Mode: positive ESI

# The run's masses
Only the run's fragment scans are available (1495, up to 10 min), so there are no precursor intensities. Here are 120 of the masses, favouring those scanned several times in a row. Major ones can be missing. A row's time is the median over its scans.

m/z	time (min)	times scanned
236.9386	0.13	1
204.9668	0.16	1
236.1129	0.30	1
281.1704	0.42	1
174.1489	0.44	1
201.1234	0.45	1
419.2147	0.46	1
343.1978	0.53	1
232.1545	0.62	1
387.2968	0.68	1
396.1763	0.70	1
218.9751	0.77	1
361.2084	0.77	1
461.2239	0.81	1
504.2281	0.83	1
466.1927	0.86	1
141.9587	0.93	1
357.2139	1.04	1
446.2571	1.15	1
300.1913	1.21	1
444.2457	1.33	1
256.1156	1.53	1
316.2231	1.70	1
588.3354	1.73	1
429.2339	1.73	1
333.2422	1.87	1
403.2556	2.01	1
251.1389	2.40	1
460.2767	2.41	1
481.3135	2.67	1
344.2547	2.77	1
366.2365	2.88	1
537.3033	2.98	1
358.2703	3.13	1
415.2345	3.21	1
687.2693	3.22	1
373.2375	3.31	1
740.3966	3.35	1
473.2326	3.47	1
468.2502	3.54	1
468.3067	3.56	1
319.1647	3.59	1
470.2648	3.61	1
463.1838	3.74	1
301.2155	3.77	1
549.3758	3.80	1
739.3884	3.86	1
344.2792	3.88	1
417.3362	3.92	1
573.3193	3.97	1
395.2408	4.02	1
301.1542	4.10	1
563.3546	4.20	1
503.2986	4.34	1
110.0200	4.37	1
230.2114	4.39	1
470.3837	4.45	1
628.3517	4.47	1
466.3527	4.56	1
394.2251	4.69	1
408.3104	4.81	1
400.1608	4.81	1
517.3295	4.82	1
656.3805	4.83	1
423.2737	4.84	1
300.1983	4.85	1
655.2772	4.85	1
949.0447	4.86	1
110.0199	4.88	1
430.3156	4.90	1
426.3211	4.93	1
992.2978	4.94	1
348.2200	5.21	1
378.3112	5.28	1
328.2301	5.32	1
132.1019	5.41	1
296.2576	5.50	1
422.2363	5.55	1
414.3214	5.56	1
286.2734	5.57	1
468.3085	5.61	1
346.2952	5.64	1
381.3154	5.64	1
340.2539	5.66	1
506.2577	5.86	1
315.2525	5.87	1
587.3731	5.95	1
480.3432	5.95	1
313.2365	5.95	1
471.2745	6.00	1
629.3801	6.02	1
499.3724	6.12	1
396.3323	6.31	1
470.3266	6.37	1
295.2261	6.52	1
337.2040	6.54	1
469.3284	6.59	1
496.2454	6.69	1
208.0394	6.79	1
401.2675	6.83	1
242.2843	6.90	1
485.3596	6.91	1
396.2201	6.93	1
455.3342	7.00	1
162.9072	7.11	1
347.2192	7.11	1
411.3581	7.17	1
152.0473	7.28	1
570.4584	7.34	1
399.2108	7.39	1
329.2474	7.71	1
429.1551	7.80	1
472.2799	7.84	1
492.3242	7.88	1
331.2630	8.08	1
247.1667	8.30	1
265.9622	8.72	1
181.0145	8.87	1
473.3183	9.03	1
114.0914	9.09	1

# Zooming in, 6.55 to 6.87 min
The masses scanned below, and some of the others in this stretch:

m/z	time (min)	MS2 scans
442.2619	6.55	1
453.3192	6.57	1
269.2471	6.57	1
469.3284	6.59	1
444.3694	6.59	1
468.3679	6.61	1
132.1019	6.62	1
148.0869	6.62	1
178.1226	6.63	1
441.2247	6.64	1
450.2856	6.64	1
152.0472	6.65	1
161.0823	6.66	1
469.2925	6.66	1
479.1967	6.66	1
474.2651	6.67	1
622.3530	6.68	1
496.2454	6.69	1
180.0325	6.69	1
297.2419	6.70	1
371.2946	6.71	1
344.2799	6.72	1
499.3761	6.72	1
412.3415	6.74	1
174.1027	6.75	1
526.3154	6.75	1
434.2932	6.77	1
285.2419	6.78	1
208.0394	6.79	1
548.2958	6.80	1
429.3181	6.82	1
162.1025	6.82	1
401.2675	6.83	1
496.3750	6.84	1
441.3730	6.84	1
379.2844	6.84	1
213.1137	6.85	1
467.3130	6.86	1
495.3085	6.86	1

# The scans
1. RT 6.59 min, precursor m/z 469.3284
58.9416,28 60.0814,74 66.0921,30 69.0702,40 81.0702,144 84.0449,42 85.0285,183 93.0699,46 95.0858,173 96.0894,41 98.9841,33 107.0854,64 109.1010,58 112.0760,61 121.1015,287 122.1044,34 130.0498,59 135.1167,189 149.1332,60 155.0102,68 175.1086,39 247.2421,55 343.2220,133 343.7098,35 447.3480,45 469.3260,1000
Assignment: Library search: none. Formula candidates: C25H45N2O6+ 0.15. Small ions: 149.1332 C11H17+, 135.1167 C10H15+, 130.0498 C5H8NO3+, 121.1015 C9H13+, 112.0760 C6H10NO+, 109.1010 C8H13+, 107.0854 C8H11+, 95.0858 C7H11+, 93.0699 C7H9+, 85.0285 C4H5O2+, 84.0449 C4H6NO+, 81.0702 C6H9+, 69.0702 C5H9+, 60.0814 C3H10N+.

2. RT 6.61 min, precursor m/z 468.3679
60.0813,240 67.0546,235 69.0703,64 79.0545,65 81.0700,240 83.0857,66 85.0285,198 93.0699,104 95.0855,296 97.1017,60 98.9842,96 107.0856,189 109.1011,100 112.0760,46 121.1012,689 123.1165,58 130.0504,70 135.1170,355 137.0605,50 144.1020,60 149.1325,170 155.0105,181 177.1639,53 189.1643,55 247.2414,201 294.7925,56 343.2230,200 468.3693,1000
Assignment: Best ion formula, uncertain: C27H50NO5+. (p = 0.89).
Annotated peaks: m/z 60.0813 C3H10N+; m/z 67.0546 C5H7+; m/z 69.0703 C5H9+; m/z 79.0545 C6H7+; m/z 81.0700 C6H9+; m/z 83.0857 C6H11+; m/z 85.0285 C4H5O2+; m/z 93.0699 C7H9+; m/z 95.0855 C7H11+; m/z 97.1017 C7H13+; m/z 107.0856 C8H11+; m/z 109.1011 C8H13+; m/z 112.0760 C6H10NO+; m/z 121.1012 C9H13+; m/z 123.1165 C9H15+; m/z 130.0504 C5H8NO3+; m/z 135.1170 C10H15+; m/z 137.0605 C8H9O2+; m/z 144.1020 C7H14NO2+; m/z 149.1325 C11H17+; m/z 177.1639 C13H21+; m/z 189.1643 C14H21+; m/z 247.2414 C18H31+; m/z 468.3693 precursor

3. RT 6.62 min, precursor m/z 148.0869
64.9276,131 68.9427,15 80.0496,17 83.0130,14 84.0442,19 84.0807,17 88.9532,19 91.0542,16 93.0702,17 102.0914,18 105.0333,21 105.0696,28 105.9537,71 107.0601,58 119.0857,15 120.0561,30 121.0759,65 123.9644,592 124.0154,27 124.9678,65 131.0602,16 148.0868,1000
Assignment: Best ion formula, uncertain: C8H10N3+. This scan alone may not settle the call.

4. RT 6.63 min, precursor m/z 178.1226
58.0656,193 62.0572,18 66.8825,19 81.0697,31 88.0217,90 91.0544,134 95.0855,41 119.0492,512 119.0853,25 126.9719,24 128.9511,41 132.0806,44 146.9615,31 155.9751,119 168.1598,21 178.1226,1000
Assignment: Ion C11H16NO+, likely [M]+ of C11H16NO; structure open. (p = 0.87).
Chance of each structure for C11H16NO [M]+: (2-formylphenyl)methyl-trimethylazanium, C[N+](C)(C)Cc1ccccc1C=O (21%); trimethyl(phenacyl)azanium, C[N+](C)(C)CC(=O)c1ccccc1 (14%); (3-formylphenyl)methyl-trimethylazanium, C[N+](C)(C)Cc1cccc(C=O)c1 (12%); (4-formylphenyl)methyl-trimethylazanium, C[N+](C)(C)Cc1ccc(C=O)cc1 (10%); not listed (43%)
Annotated peaks: m/z 58.0656 C3H8N+; m/z 81.0697 C6H9+ (C5H7NO lost); m/z 91.0544 C7H7+ (C4H9NO lost); m/z 95.0855 C7H11+ (C4H5NO lost); m/z 119.0492 C8H7O+ (C3H9N lost); m/z 119.0853 C9H11+ (C2H5NO lost); m/z 132.0806 C9H10N+ (C2H6O lost); m/z 178.1226 precursor

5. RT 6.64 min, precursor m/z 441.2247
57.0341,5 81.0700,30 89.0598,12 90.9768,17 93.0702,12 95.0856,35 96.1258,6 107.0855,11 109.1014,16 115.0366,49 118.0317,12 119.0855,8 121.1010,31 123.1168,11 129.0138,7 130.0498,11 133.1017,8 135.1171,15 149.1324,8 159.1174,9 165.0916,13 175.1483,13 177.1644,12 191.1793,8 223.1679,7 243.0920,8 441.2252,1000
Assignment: Ion C24H34NaO6+, likely [M+Na]+ of C24H34O6; structure open. (p = 0.71).
Annotated peaks: m/z 57.0341 C3H5O+; m/z 81.0700 C6H9+; m/z 93.0702 C7H9+; m/z 95.0856 C7H11+; m/z 107.0855 C8H11+; m/z 109.1014 C8H13+; m/z 115.0366 C3H8NaO3+; m/z 119.0855 C9H11+; m/z 121.1010 C9H13+; m/z 123.1168 C9H15+; m/z 133.1017 C10H13+; m/z 135.1171 C10H15+; m/z 149.1324 C11H17+; m/z 159.1174 C12H15+; m/z 165.0916 C10H13O2+; m/z 175.1483 C13H19+; m/z 177.1644 C13H21+; m/z 191.1793 C14H23+; m/z 223.1679 C12H24NaO2+; m/z 441.2252 precursor

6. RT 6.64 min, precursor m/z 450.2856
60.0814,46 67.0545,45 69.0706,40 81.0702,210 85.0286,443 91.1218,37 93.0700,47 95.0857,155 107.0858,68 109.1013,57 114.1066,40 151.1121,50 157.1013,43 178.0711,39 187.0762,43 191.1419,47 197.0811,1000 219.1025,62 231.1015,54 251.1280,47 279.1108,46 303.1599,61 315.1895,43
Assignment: Best ion formula, uncertain: C25H40NO6+. (p = 0.59).
Annotated peaks: m/z 67.0545 C5H7+; m/z 81.0702 C6H9+; m/z 85.0286 C4H5O2+; m/z 93.0700 C7H9+; m/z 95.0857 C7H11+; m/z 107.0858 C8H11+; m/z 109.1013 C8H13+; m/z 151.1121 C10H15O+; m/z 157.1013 C12H13+; m/z 187.0762 C12H11O2+; m/z 197.0811 C10H13O4+; m/z 219.1025 C13H15O3+; m/z 231.1015 C14H15O3+; m/z 251.1280 C14H19O4+; m/z 303.1599 C18H23O4+

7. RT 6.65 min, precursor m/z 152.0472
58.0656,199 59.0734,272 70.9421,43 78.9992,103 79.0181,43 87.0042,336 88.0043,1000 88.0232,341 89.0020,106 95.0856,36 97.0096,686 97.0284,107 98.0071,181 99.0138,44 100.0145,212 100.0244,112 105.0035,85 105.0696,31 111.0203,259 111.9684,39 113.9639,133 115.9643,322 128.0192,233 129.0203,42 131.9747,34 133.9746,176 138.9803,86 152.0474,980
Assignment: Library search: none. No formula scored well. Small ions: 97.0284 C5H5O2+, 58.0656 C3H8N+.

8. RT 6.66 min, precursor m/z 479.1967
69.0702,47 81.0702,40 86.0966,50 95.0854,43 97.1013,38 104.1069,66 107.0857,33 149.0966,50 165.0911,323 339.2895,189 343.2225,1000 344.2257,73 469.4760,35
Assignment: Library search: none. No formula scored well. Small ions: 104.1069 C5H14NO+, 86.0966 C5H12N+.

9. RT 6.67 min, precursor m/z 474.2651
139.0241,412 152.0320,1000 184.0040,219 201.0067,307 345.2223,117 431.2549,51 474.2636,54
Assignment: Ion C25H41NNaO4S+, likely [M+Na]+ of C25H41NO4S; structure open. (p = 0.87). Class: Prenol lipids.
Chance of each structure for C25H41NO4S [M+Na]+: CC(=O)NC(CS(=O)CC=C(C)CCC=C(C)CCC=C(C)CCC=C(C)C)C(=O)O (48%); not listed (52%)
Annotated peaks: m/z 152.0320 C5H7NNaO3+; m/z 345.2223 C20H34NaOS+; m/z 474.2636 precursor

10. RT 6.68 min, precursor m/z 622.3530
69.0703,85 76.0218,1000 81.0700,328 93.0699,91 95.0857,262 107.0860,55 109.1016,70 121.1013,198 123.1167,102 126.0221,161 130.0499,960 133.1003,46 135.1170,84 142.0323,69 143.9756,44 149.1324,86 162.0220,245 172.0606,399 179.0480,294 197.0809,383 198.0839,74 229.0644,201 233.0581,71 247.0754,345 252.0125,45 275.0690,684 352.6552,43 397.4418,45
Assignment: Ion C32H52N3O7S+, likely [M+H]+ of C32H51N3O7S; structure open. (p = 0.76).
Chance of each structure for C32H51N3O7S [M+H]+: CC(=O)NC(CCC(=O)NC(CS)C(=O)NCC(=O)OCC=C(C)CCC=C(C)CCC=C(C)CCC=C(C)C)C(=O)O (in silico) (8%); CC(=O)NC(CCC(=O)NC(CSCC=C(C)CCC=C(C)CCC=C(C)CCC=C(C)C)C(=O)NCC(=O)O)C(=O)O (in silico) (3%); not listed (89%)
Annotated peaks: m/z 69.0703 C5H9+; m/z 76.0218 C2H6NS+; m/z 81.0700 C6H9+; m/z 93.0699 C7H9+; m/z 95.0857 C7H11+; m/z 107.0860 C8H11+; m/z 109.1016 C8H13+; m/z 121.1013 C9H13+; m/z 123.1167 C9H15+; m/z 126.0221 C2H8NO3S+; m/z 130.0499 C5H8NO3+; m/z 133.1003 C10H13+; m/z 135.1170 C10H15+; m/z 142.0323 C6H8NOS+; m/z 143.9756 C4H2NO3S+; m/z 149.1324 C11H17+; m/z 162.0220 C5H8NO3S+; m/z 172.0606 C7H10NO4+; m/z 197.0809 C10H13O4+

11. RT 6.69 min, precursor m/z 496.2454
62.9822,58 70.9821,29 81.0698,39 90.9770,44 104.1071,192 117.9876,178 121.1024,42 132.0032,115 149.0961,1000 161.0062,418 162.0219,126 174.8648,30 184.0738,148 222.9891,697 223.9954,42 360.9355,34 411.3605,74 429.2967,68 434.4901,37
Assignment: Appears at about the same time as scan 9, and together they fit one molecule, C25H41NO4S, as [M+Na]+ there and [M+2Na-H]+ here. From this scan alone: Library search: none. No formula scored well. Small ions: 149.0961 C10H13O+, 104.1071 C5H14NO+.

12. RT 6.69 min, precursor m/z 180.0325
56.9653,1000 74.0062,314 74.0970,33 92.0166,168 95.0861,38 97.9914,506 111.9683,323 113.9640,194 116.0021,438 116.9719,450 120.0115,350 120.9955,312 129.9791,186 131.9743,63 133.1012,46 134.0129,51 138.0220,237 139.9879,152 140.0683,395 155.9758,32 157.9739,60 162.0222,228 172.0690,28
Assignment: Ion C5H10NO4S+, likely [M+H]+ of C5H9NO4S; structure open.

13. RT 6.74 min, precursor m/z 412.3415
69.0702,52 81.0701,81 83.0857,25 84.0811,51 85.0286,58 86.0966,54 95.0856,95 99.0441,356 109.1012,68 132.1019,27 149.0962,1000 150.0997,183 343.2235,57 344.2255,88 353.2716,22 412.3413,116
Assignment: Best ion formula, uncertain: C24H46NO4+. (p = 0.90). Class: Fatty Acyls. This scan alone may not settle the call.
Annotated peaks: m/z 69.0702 C5H9+; m/z 81.0701 C6H9+; m/z 84.0811 C5H10N+; m/z 85.0286 C4H5O2+; m/z 86.0966 C5H12N+; m/z 95.0856 C7H11+; m/z 99.0441 C5H7O2+; m/z 109.1012 C8H13+; m/z 149.0962 C10H13O+; m/z 412.3413 precursor

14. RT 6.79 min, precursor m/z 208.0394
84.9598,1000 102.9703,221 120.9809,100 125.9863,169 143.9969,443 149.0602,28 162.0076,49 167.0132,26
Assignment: Reads as calcium adduct ion (CaC7H10N3O2+). (p = 0.80)

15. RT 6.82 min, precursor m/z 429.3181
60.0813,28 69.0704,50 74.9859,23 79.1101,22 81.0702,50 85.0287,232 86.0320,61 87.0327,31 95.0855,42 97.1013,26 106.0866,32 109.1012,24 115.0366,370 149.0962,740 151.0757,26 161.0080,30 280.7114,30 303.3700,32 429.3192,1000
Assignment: Ion C22H46NaO6+, likely [M+Na]+ of C22H46O6; structure open. (p = 0.71).
Annotated peaks: m/z 69.0704 C5H9+; m/z 81.0702 C6H9+; m/z 85.0287 C4H5O2+; m/z 95.0855 C7H11+; m/z 115.0366 C3H8NaO3+; m/z 149.0962 C10H13O+; m/z 429.3192 precursor

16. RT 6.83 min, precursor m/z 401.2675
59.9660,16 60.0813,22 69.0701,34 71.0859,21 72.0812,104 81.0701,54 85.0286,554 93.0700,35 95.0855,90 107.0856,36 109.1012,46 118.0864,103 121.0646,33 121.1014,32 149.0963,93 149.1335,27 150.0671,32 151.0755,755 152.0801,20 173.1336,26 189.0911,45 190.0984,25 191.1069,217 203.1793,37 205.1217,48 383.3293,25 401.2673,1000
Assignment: Ion C25H37O4+, likely [M+H]+ of C25H36O4; structure open. (p = 0.89). Class: Prenol lipids.
Chance of each structure for C25H36O4 [M+H]+: 11'-carboxy-gamma-tocotrienol, CC(=CCCC1(C)CCc2cc(O)c(C)c(C)c2O1)CCC=C(C)CCC(=O)O (51%); CCCOC(=O)C(C)=CCCC(C)=CCCC1(C)CCc2cc(O)cc(C)c2O1 (8%); not listed (41%)
Annotated peaks: m/z 69.0701 C5H9+; m/z 81.0701 C6H9+; m/z 85.0286 C4H5O2+; m/z 93.0700 C7H9+; m/z 95.0855 C7H11+; m/z 107.0856 C8H11+; m/z 109.1012 C8H13+; m/z 121.0646 C8H9O+; m/z 121.1014 C9H13+; m/z 149.0963 C10H13O+; m/z 151.0755 C9H11O2+; m/z 189.0911 C12H13O2+; m/z 191.1069 C12H15O2+; m/z 203.1793 C15H23+; m/z 205.1217 C13H17O2+; m/z 401.2673 precursor

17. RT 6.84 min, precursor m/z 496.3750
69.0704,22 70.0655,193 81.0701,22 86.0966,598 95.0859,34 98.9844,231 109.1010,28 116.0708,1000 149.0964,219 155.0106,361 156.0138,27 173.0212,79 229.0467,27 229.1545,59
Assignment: Best ion formula, uncertain: C27H50N3O5+. (p = 0.54).
Annotated peaks: m/z 70.0655 C4H8N+; m/z 86.0966 C5H12N+; m/z 116.0708 C5H10NO2+; m/z 149.0964 C10H13O+; m/z 229.1545 C11H21N2O3+

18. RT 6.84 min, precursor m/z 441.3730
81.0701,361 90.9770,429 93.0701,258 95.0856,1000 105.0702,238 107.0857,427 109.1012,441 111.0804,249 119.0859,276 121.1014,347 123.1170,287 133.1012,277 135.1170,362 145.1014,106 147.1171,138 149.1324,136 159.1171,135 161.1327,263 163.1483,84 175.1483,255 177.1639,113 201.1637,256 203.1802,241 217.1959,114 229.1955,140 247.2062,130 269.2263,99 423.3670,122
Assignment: Ion C30H49O2+, likely [M+H]+ of C30H48O2; structure open. (p = 0.80). Class: Prenol lipids.
Chance of each structure: Soyaspongenol C, CC1(C)C=CC2(C)CCC3(C)C(=CCC4C5(C)CCC(O)C(C)(CO)C5CCC43C)C2C1 as [M+H]+ (21%); soyasapogenol B, CC1(C)CC(O)C2(C)CCC3(C)C(=CCC4C5(C)CCC(O)C(C)(CO)C5CCC43C)C2C1 as [M+H-H2O]+ (8%); CC1C(=O)CCC2C1(C)CCC1C2(C)CCC2(C)C3CC(C)(CO)CCC3(CO)CCC12C as [M+H-H2O]+ (3%); not listed (68%)
Annotated peaks: m/z 81.0701 C6H9+; m/z 93.0701 C7H9+; m/z 95.0856 C7H11+; m/z 105.0702 C8H9+; m/z 107.0857 C8H11+; m/z 109.1012 C8H13+; m/z 111.0804 C7H11O+; m/z 119.0859 C9H11+; m/z 121.1014 C9H13+; m/z 123.1170 C9H15+; m/z 133.1012 C10H13+; m/z 135.1170 C10H15+; m/z 145.1014 C11H13+; m/z 147.1171 C11H15+; m/z 149.1324 C11H17+; m/z 159.1171 C12H15+; m/z 161.1327 C12H17+; m/z 163.1483 C12H19+; m/z 175.1483 C13H19+; m/z 177.1639 C13H21+; m/z 201.1637 C15H21+; m/z 203.1802 C15H23+; m/z 217.1959 C16H25+; m/z 229.1955 C17H25+; m/z 247.2062 C17H27O+; m/z 269.2263 C20H29+

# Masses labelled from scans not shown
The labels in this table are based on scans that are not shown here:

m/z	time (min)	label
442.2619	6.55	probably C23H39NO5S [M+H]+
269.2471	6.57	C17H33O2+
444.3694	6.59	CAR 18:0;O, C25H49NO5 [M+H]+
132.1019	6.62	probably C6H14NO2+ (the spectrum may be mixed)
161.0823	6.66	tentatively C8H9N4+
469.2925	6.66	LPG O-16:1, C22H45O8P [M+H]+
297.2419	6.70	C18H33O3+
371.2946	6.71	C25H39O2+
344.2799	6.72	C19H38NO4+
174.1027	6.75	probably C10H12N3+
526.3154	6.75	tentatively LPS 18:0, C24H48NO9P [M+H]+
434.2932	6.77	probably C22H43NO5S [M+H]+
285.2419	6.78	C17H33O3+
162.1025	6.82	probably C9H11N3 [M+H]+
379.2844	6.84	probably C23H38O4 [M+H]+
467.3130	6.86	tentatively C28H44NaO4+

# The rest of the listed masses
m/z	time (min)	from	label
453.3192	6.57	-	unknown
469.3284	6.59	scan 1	unknown
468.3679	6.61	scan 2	tentatively C27H50NO5+
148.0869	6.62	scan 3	tentatively C8H10N3+
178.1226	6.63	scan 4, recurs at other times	probably C11H16NO [M]+ (perhaps background, or a peak's tail)
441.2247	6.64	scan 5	probably C24H34O6 [M+Na]+
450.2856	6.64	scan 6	tentatively C25H40NO6+
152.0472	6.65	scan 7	unknown
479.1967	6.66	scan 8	unknown
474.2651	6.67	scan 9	probably C25H41NO4S [M+Na]+
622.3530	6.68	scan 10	probably C32H51N3O7S [M+H]+
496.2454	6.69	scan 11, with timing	probably [M+2Na-H]+ of the molecule that gives 474.2651 (C25H41NO4S)
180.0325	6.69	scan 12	probably C5H9NO4S [M+H]+
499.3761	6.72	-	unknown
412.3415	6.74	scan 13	tentatively C24H46NO4+
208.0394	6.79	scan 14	probably a calcium adduct ion
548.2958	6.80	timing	probably [M+Na]+ of the molecule that gives 526.3154 (tentatively LPS 18:0)
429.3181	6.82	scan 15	probably C22H46O6 [M+Na]+
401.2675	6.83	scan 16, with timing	probably C25H36O4 [M+H]+, though it may just be [M+Na]+ of the molecule that gives 379.2844 (C23H38O4)
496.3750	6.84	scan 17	tentatively C27H50N3O5+
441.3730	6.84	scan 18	probably C30H48O2 [M+H]+
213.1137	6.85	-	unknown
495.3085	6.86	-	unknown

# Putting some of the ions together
- At 6.67 min, 2 masses probably come from one molecule, C25H41NO4S: 474.2651 [M+Na]+ and 496.2454 [M+2Na-H]+.
- At 6.75 min, 2 masses probably come from one molecule, tentatively LPS 18:0 (C24H48NO9P): 526.3154 [M+H]+ and 548.2958 [M+Na]+.